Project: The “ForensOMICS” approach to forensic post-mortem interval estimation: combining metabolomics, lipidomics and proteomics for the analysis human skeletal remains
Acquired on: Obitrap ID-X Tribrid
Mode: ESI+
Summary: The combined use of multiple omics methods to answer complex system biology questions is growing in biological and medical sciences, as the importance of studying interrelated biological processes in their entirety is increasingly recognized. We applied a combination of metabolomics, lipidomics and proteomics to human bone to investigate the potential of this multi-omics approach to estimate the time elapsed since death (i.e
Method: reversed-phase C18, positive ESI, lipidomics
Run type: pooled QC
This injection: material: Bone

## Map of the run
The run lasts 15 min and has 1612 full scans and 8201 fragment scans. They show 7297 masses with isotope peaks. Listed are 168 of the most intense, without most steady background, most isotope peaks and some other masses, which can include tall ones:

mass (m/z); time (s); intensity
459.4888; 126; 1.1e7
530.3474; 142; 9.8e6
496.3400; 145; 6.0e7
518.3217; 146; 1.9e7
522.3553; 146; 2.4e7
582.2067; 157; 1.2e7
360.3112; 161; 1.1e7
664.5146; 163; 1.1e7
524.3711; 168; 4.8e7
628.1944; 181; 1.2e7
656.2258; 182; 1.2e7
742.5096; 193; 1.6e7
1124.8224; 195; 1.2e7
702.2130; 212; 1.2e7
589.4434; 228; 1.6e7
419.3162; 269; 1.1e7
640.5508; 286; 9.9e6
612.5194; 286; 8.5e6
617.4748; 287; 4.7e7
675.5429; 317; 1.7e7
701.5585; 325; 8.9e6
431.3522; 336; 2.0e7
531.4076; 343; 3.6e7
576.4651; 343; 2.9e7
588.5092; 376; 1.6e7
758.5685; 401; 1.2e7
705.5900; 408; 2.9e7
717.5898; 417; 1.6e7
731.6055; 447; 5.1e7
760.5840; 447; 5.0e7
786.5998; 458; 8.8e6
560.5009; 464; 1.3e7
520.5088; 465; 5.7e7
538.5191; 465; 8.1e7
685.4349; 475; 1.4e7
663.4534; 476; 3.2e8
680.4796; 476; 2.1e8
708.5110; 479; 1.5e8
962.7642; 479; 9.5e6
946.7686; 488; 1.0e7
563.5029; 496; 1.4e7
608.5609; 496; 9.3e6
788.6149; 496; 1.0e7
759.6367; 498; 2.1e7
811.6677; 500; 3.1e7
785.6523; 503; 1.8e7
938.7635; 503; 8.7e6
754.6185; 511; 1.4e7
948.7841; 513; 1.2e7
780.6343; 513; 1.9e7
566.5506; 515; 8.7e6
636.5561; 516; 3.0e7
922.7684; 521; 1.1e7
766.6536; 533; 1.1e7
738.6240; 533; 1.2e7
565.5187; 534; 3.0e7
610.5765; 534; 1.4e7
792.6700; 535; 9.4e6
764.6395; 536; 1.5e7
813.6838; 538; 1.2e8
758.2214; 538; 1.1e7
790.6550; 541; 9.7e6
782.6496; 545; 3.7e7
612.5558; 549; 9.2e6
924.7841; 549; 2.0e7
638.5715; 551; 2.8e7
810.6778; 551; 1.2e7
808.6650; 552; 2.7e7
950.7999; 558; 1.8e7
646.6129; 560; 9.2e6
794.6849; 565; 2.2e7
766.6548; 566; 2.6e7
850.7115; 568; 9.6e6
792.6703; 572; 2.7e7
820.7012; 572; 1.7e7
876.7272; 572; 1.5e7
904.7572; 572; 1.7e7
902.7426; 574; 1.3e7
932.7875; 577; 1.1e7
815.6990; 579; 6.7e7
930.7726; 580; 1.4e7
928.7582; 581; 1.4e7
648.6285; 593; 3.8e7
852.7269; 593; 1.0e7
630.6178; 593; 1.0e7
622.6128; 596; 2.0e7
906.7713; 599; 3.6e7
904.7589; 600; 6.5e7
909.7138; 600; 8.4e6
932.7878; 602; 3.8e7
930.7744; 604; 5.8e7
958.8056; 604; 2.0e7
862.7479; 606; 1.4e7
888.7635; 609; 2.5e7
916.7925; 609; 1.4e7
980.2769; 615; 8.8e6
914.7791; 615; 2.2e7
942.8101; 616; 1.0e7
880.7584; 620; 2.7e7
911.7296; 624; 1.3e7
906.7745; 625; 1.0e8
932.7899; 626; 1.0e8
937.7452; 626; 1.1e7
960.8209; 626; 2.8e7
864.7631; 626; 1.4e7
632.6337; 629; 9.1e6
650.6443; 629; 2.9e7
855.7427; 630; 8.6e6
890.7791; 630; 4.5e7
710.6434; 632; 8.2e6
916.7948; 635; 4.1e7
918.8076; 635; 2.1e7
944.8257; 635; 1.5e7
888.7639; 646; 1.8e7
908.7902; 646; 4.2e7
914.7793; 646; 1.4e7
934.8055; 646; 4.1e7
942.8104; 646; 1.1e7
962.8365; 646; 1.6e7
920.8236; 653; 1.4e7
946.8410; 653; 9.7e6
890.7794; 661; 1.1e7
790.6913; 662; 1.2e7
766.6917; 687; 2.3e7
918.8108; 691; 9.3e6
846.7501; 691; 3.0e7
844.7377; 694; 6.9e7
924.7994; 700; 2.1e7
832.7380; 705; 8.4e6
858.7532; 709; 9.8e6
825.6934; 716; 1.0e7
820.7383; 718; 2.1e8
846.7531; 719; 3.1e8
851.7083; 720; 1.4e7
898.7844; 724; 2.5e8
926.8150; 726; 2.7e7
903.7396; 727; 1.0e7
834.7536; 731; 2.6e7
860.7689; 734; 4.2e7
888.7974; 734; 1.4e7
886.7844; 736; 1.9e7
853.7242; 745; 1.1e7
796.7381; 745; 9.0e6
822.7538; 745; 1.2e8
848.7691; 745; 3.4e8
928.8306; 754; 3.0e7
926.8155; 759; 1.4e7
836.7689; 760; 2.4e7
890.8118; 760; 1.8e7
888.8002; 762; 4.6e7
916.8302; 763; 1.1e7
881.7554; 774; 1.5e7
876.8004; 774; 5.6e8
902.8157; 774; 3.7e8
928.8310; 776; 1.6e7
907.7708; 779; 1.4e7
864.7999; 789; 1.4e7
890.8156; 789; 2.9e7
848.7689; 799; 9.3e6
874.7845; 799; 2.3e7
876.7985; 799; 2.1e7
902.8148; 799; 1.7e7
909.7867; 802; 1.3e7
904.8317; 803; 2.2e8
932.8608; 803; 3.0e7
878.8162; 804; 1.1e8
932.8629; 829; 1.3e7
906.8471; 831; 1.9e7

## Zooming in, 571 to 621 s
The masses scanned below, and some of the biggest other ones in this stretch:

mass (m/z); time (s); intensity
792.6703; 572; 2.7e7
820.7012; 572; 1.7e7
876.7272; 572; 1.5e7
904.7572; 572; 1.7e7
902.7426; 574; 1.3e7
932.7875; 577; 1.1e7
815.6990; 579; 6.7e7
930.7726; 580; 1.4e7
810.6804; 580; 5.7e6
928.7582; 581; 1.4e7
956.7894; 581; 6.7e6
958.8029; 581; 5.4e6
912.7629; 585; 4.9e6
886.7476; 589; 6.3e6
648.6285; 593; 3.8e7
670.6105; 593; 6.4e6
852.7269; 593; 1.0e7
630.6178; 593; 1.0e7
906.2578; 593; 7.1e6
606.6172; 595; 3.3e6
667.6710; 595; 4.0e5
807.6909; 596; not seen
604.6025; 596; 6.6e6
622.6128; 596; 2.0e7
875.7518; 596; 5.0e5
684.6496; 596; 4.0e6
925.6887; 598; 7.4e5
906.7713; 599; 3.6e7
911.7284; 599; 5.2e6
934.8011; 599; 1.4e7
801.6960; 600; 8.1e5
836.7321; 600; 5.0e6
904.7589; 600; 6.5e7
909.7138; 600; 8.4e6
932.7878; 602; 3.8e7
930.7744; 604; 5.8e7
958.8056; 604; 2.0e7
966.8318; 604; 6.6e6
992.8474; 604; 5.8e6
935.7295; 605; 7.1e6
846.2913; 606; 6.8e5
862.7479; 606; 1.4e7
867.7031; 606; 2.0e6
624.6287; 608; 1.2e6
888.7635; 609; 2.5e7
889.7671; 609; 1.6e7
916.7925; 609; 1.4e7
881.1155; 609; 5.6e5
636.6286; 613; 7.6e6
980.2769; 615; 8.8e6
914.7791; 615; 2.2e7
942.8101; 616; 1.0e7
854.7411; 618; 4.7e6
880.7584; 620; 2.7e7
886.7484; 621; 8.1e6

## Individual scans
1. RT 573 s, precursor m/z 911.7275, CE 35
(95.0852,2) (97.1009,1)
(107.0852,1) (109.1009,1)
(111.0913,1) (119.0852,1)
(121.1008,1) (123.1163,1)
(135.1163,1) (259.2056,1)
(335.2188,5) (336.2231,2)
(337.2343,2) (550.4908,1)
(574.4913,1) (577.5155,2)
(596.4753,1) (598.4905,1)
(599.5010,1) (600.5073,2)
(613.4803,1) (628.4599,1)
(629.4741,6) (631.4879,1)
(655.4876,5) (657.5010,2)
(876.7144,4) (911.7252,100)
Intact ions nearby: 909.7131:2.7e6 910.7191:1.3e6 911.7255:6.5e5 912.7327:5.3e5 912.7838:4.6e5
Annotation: Small ions: 135.1163 C10H15+, 123.1163 C9H15+, 121.1008 C9H13+, 119.0852 C9H11+, 111.0913 C6H11N2+, 109.1009 C8H13+, 107.0852 C8H11+, 97.1009 C7H13+, 95.0852 C7H11+.

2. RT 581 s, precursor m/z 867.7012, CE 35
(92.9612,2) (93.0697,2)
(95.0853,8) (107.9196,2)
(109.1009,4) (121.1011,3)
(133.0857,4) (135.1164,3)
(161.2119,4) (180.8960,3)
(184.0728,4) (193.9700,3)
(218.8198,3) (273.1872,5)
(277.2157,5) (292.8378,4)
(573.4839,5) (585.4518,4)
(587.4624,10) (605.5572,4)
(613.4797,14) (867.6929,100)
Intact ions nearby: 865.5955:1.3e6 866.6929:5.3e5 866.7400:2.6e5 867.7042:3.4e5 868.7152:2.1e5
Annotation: Small ions: 135.1164 C10H15+, 121.1011 C9H13+, 109.1009 C8H13+, 95.0853 C7H11+, 93.0697 C7H9+.

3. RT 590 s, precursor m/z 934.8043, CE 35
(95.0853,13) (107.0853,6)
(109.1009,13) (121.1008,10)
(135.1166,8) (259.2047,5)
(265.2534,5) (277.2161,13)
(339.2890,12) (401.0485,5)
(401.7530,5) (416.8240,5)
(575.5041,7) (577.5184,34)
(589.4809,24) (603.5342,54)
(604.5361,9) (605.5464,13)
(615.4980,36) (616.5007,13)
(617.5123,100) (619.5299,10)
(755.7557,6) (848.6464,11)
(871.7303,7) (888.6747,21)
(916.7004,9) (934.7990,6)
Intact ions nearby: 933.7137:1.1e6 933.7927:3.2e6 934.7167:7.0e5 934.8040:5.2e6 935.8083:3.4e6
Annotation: Ion formula probably C57H108NO8+.
Fragment ions:
95.0853 = C7H11+
107.0853 = C8H11+
109.1009 = C8H13+
121.1008 = C9H13+
135.1166 = C10H15+
259.2047 = C18H27O+
277.2161 = C18H29O2+
339.2890 = C21H39O3+
575.5041 = C37H67O4+
577.5184 = C37H69O4+
589.4809 = C37H65O5+
603.5342 = C39H71O4+
605.5464 = C39H73O4+
617.5123 = C39H69O5+
619.5299 = C39H71O5+
934.7990 = C57H108NO8+ (precursor)

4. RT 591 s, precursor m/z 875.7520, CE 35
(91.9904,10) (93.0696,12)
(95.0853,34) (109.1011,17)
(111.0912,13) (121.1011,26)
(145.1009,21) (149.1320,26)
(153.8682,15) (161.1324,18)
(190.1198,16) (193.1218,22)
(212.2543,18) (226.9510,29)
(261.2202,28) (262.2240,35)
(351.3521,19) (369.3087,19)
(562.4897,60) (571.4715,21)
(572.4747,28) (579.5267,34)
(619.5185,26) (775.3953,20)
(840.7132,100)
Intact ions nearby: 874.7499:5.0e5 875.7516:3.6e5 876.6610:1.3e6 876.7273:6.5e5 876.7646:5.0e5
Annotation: Precursor loses H2O + NH3 to 840.7132. Small ions: 161.1324 C12H17+, 149.1320 C11H17+, 145.1009 C11H13+, 121.1011 C9H13+, 111.0912 C6H11N2+, 109.1011 C8H13+, 95.0853 C7H11+, 93.0696 C7H9+.

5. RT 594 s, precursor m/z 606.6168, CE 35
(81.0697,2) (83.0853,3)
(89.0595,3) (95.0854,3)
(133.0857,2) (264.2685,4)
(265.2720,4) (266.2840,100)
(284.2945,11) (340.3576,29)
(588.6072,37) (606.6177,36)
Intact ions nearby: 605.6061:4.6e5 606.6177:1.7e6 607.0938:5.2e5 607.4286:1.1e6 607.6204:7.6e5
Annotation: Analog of Cer 40:1;O2; mass difference -15.9949, -O. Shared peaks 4, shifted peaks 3. Formula C40H79NO2, [M+H]+. Probably one oxygen fewer (a deoxy form); the site is not known. The scaffold is a hypothesis.
Fragment ions:
95.0854 = C7H11+
264.2685 = C18H34N+
266.2840 = C18H36N+
284.2945 = C18H38NO+
340.3576 = C22H46NO+
588.6072 = C40H78NO+ (loss of H2O)
606.6177 = C40H80NO2+ (precursor)

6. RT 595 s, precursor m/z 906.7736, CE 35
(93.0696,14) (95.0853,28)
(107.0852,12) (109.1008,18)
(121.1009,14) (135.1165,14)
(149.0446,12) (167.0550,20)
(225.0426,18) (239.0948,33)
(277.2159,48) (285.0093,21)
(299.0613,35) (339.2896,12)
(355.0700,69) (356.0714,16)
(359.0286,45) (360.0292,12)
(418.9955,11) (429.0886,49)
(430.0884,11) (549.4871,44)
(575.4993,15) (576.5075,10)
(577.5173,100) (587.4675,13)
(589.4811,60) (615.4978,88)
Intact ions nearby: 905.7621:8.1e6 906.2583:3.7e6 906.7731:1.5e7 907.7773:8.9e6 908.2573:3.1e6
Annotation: Composition C55H104NO8+; not identified further. This scan alone may not settle the call.

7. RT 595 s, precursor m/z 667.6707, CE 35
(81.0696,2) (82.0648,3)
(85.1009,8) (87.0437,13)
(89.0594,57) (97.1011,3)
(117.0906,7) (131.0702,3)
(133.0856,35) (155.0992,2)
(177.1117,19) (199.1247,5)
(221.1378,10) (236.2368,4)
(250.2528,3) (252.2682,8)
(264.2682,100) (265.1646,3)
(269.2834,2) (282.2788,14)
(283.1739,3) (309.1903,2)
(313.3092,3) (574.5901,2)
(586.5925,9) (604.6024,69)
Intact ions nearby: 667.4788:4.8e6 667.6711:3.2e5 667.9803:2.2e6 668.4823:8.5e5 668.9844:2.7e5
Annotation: Tentatively the lipid Cer 42:1;O2 (C42H83NO3, [M+NH4]+). The spectrum may be mixed.
Fragment ions:
85.1009 = C6H13+
87.0437 = C4H7O2+
117.0906 = C6H13O2+
252.2682 = C17H34N+
264.2682 = C18H34N+
282.2788 = C18H36NO+
586.5925 = C40H76NO+
604.6024 = C40H78NO2+

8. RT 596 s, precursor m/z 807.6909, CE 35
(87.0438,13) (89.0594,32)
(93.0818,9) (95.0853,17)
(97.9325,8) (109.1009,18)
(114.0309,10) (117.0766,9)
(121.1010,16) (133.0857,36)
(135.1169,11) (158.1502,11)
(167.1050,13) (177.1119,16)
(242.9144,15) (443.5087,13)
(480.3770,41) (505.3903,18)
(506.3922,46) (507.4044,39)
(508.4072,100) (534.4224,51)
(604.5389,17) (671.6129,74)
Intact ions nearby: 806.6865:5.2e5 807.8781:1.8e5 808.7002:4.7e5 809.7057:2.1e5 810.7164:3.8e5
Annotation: Small ions: 135.1169 C10H15+, 121.1010 C9H13+, 109.1009 C8H13+, 95.0853 C7H11+, 89.0594 C4H9O2+, 87.0438 C4H7O2+. Often a marker: 89.0594 (polyethylene glycol unit); isomers are possible.

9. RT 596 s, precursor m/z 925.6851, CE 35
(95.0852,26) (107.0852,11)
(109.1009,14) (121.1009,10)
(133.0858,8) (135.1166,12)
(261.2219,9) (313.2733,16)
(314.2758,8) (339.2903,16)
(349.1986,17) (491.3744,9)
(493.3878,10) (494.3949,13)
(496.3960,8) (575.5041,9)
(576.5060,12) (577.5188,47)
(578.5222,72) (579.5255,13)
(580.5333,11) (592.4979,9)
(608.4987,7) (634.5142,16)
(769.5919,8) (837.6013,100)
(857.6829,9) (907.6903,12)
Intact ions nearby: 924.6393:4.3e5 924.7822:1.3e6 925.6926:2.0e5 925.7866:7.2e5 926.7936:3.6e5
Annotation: Small ions: 135.1166 C10H15+, 121.1009 C9H13+, 109.1009 C8H13+, 107.0852 C8H11+, 95.0852 C7H11+. The spectrum may be mixed.

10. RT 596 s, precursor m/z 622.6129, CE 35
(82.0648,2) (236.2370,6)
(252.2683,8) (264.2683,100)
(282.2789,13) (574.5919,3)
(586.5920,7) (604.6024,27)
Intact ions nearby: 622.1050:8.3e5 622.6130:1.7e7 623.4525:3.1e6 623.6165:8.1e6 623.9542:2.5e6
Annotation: ceramide; Cer 18:1;O2/22:0; C40H79NO3; [M+H]+.
Fragment ions:
236.2370 = C16H30N+
252.2683 = C17H34N+
264.2683 = C18H34N+
282.2789 = C18H36NO+
586.5920 = C40H76NO+ (loss of 2 H2O)
604.6024 = C40H78NO2+ (loss of H2O)

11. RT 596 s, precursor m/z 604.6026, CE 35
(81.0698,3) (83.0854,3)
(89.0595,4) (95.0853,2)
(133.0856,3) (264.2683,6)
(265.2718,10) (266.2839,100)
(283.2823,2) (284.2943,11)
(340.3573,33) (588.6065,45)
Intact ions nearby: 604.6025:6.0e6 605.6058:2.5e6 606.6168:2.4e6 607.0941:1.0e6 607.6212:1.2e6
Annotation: Appears at about the same time as scan 10, whose fragments include this mass, so it may be a piece broken off in the ion source. Without that clue: Composition C40H78NO2+; not identified further.
Fragment ions:
264.2683 = C18H34N+
266.2839 = C18H36N+
284.2943 = C18H38NO+
340.3573 = C22H46NO+

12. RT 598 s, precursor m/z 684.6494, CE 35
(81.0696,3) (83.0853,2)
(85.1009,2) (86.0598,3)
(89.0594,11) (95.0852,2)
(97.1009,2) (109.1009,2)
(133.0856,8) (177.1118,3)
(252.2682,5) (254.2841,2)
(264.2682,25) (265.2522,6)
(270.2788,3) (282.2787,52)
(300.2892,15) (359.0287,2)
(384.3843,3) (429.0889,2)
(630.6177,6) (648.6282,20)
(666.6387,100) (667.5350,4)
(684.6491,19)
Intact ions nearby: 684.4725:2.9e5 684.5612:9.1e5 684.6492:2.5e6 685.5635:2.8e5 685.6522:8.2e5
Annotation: Likely formula C42H85NO5 ([M+H]+, ion C42H86NO5+).
Fragment ions:
252.2682 = C17H34N+
264.2682 = C18H34N+
265.2522 = C18H33O+
282.2787 = C18H36NO+
300.2892 = C18H38NO2+
630.6177 = C42H80NO2+ (loss of 3 H2O)
648.6282 = C42H82NO3+ (loss of 2 H2O)
666.6387 = C42H84NO4+ (loss of H2O)
684.6491 = C42H86NO5+ (precursor)

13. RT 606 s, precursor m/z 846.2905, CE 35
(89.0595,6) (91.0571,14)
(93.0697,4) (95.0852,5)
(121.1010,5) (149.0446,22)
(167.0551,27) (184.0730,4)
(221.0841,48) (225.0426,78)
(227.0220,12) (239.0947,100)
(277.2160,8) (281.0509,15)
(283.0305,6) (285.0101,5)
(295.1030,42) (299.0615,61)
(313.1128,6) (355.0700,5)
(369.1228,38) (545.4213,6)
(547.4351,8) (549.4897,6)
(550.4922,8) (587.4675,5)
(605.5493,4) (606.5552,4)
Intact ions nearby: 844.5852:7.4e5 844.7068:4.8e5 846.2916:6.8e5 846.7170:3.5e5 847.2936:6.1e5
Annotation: Small ions: 121.1010 C9H13+, 95.0852 C7H11+, 89.0595 C4H9O2+.

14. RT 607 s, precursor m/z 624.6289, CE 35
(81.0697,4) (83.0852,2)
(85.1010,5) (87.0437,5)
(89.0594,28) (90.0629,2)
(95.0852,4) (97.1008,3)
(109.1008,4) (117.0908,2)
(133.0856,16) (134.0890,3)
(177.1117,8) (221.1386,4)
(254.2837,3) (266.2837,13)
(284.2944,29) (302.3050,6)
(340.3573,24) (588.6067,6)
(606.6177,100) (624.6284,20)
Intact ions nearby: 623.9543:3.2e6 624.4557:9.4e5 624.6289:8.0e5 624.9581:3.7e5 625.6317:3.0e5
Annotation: [M+H]+ of C40H81NO3. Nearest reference: Cer 40:0;O2; the fit is partial. Only the total of carbons and double bonds is known. Class: ceramide.
Fragment ions:
95.0852 = C7H11+
97.1008 = C7H13+
109.1008 = C8H13+
254.2837 = C17H36N+
266.2837 = C18H36N+
284.2944 = C18H38NO+
302.3050 = C18H40NO2+
340.3573 = C22H46NO+
588.6067 = C40H78NO+ (loss of 2 H2O)
606.6177 = C40H80NO2+ (loss of H2O)
624.6284 = C40H82NO3+ (precursor)

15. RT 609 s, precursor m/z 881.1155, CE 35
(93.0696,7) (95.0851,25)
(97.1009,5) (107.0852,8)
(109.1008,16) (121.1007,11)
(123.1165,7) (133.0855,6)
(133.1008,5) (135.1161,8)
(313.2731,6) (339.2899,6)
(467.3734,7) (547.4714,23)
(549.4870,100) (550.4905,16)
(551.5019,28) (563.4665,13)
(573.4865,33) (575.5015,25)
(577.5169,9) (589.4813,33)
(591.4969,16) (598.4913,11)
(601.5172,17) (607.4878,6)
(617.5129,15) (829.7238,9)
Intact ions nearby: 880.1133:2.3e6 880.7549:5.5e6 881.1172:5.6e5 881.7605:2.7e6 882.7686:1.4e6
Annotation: Small ions: 135.1161 C10H15+, 123.1165 C9H15+, 121.1007 C9H13+, 109.1008 C8H13+, 107.0852 C8H11+, 97.1009 C7H13+, 95.0851 C7H11+, 93.0696 C7H9+. The spectrum may be mixed.

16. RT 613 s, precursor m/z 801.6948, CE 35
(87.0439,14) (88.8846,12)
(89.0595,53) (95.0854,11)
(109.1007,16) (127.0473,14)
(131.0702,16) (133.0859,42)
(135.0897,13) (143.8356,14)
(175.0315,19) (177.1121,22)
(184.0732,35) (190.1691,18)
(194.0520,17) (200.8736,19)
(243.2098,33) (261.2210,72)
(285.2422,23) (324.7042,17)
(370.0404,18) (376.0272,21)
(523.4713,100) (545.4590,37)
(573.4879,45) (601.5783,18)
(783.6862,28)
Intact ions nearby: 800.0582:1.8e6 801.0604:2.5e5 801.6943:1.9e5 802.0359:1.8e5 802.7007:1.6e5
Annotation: Small ions: 131.0702 C6H11O3+, 109.1007 C8H13+, 95.0854 C7H11+, 89.0595 C4H9O2+, 87.0439 C4H7O2+. Often a marker: 89.0595 (polyethylene glycol unit); isomers are possible. The spectrum may be mixed.

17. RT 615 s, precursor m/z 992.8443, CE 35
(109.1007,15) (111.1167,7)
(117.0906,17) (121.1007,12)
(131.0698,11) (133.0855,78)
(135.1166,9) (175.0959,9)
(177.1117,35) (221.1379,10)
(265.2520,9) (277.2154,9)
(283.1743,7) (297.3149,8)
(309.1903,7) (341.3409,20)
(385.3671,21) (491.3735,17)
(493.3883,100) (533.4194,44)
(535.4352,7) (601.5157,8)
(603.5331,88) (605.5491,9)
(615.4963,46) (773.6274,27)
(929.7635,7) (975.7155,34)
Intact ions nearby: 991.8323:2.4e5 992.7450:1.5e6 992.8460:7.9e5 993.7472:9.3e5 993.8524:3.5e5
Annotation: Small ions: 135.1166 C10H15+, 131.0698 C6H11O3+, 121.1007 C9H13+, 117.0906 C6H13O2+, 111.1167 C8H15+, 109.1007 C8H13+. The spectrum may be mixed.

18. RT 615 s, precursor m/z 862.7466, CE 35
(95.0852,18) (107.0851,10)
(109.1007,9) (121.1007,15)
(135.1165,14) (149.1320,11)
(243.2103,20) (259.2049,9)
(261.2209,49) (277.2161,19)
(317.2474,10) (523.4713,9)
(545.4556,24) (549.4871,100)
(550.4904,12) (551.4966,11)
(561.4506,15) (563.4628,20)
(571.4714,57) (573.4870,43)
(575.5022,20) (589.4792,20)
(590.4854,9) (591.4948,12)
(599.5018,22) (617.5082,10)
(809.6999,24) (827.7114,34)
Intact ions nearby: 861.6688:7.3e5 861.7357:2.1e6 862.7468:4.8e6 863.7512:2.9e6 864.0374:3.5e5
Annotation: Likely formula C53H96O7 ([M+NH4]+, ion C53H100NO7+). Likely class: Glycerolipids.
Fragment ions:
95.0852 = C7H11+
107.0851 = C8H11+
109.1007 = C8H13+
121.1007 = C9H13+
135.1165 = C10H15+
149.1320 = C11H17+
243.2103 = C18H27+
259.2049 = C18H27O+
261.2209 = C18H29O+
277.2161 = C18H29O2+
317.2474 = C21H33O2+
523.4713 = C33H63O4+
545.4556 = C35H61O4+
549.4871 = C35H65O4+
561.4506 = C35H61O5+
573.4870 = C37H65O4+
575.5022 = C37H67O4+
589.4792 = C37H65O5+
591.4948 = C37H67O5+
809.6999 = C53H93O5+ (loss of 2 H2O + NH3)
827.7114 = C53H95O6+ (loss of H2O + NH3)

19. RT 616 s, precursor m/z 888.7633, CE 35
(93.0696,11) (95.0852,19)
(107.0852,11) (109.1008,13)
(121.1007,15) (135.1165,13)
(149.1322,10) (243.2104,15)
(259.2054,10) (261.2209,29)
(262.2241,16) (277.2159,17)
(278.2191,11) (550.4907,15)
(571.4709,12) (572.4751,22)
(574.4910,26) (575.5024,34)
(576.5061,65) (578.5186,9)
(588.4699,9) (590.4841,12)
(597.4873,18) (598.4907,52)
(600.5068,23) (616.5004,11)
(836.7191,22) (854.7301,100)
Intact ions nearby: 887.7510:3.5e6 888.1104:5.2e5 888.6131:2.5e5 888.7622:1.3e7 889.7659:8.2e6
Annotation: Ion formula probably C55H102NO7+.
Fragment ions:
93.0696 = C7H9+
95.0852 = C7H11+
107.0852 = C8H11+
109.1008 = C8H13+
121.1007 = C9H13+
135.1165 = C10H15+
149.1322 = C11H17+
243.2104 = C18H27+
259.2054 = C18H27O+
261.2209 = C18H29O+
277.2159 = C18H29O2+
571.4709 = C37H63O4+
575.5024 = C37H67O4+
854.7301 = C55H98O6+•

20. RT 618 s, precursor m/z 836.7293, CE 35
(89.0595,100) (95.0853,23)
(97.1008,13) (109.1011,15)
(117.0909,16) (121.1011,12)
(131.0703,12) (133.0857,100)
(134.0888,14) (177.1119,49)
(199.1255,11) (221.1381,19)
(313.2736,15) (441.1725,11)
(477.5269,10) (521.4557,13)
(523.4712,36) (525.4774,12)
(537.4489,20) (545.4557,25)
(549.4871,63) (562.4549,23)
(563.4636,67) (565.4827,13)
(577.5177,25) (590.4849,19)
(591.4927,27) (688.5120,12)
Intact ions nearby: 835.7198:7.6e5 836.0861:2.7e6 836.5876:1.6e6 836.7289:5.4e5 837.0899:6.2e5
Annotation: Ion formula probably C51H98NO7+. The spectrum may be mixed.
Fragment ions:
95.0853 = C7H11+
97.1008 = C7H13+
109.1011 = C8H13+
117.0909 = C6H13O2+
121.1011 = C9H13+
131.0703 = C6H11O3+
313.2736 = C19H37O3+
521.4557 = C33H61O4+
523.4712 = C33H63O4+
537.4489 = C33H61O5+
549.4871 = C35H65O4+
563.4636 = C35H63O5+
565.4827 = C35H65O5+
577.5177 = C37H69O4+

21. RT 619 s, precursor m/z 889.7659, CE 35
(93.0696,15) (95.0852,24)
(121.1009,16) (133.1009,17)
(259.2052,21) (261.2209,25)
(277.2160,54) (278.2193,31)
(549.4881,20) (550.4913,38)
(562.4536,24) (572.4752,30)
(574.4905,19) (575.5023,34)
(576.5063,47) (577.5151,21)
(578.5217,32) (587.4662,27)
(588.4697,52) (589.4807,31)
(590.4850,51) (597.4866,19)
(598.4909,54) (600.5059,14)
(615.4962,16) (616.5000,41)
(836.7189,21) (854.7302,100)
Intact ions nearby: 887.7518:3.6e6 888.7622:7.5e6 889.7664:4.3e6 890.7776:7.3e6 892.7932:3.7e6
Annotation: Ion formula probably C55H102NO7+. The selected precursor is its M+1 isotope peak.

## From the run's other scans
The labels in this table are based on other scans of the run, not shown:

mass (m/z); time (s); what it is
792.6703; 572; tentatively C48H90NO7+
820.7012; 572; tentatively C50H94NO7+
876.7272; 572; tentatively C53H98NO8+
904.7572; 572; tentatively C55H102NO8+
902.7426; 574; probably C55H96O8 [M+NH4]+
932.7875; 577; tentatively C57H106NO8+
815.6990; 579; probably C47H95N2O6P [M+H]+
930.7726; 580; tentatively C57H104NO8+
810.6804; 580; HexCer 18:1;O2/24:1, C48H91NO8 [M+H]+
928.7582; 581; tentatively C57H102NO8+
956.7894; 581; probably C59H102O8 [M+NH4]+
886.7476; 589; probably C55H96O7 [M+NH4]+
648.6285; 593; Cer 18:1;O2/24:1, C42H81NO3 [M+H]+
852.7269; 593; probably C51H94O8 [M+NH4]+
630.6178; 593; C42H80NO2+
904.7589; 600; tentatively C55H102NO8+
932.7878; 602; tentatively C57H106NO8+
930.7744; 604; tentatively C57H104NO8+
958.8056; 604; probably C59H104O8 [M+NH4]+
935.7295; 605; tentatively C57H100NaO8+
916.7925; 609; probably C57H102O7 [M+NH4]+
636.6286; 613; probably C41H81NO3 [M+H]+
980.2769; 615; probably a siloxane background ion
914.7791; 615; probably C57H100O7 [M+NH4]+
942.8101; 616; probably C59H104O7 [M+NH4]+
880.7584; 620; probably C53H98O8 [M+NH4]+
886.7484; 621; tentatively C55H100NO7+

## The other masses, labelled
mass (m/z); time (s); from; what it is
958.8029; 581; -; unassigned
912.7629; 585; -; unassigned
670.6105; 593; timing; probably [M+Na]+ of the molecule that gives 648.6285 (Cer 18:1;O2/24:1)
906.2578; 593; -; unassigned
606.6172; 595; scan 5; probably C40H79NO2 [M+H]+
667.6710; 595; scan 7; tentatively Cer 42:1;O2, C42H83NO3 [M+NH4]+ (the spectrum may be mixed)
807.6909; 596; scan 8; unassigned
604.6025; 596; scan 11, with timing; C40H78NO2+, probably an in-source fragment of the molecule that gives 622.6128 (Cer 18:1;O2/22:0)
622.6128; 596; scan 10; Cer 18:1;O2/22:0, C40H79NO3 [M+H]+
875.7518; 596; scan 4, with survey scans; probably an isotope peak of 874.7494
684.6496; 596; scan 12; probably C42H85NO5 [M+H]+
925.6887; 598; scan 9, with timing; probably [M+K]+ of the molecule that gives 904.7589 (tentatively C55H98O8)
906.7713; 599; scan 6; probably C55H104NO8+
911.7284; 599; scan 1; unassigned
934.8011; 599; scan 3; tentatively C57H108NO8+
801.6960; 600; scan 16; unassigned
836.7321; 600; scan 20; tentatively C51H98NO7+ (the spectrum may be mixed)
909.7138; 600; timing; probably [M+Na]+ of the molecule that gives 904.7589 (tentatively C55H98O8)
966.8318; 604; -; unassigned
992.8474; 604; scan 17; unassigned
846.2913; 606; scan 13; unassigned
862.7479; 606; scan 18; probably C53H96O7 [M+NH4]+
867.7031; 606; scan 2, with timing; probably [M+Na]+ of the molecule that gives 862.7479 (C53H96O7)
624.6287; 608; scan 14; tentatively Cer 40:0;O2 or an isomer, C40H81NO3 [M+H]+
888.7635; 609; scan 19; tentatively C55H102NO7+
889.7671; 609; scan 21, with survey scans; probably an isotope peak of 888.7635
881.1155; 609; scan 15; unassigned
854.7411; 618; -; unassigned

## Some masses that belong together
- At 593 s, 2 masses probably come from one molecule, Cer 18:1;O2/24:1 (C42H81NO3): 648.6285 [M+H]+ and 670.6105 [M+Na]+.
- At 596 s, 2 masses probably come from one molecule, Cer 18:1;O2/22:0 (C40H79NO3): 622.6128 [M+H]+ and 604.6025 fragment.
- At 600 s, 3 masses probably come from one molecule, C55H98O8: 904.7589 [M+NH4]+, 909.7138 [M+Na]+ and 925.6887 [M+K]+.
- At 606 s, 2 masses probably come from one molecule, C53H96O7: 862.7479 [M+NH4]+ and 867.7031 [M+Na]+.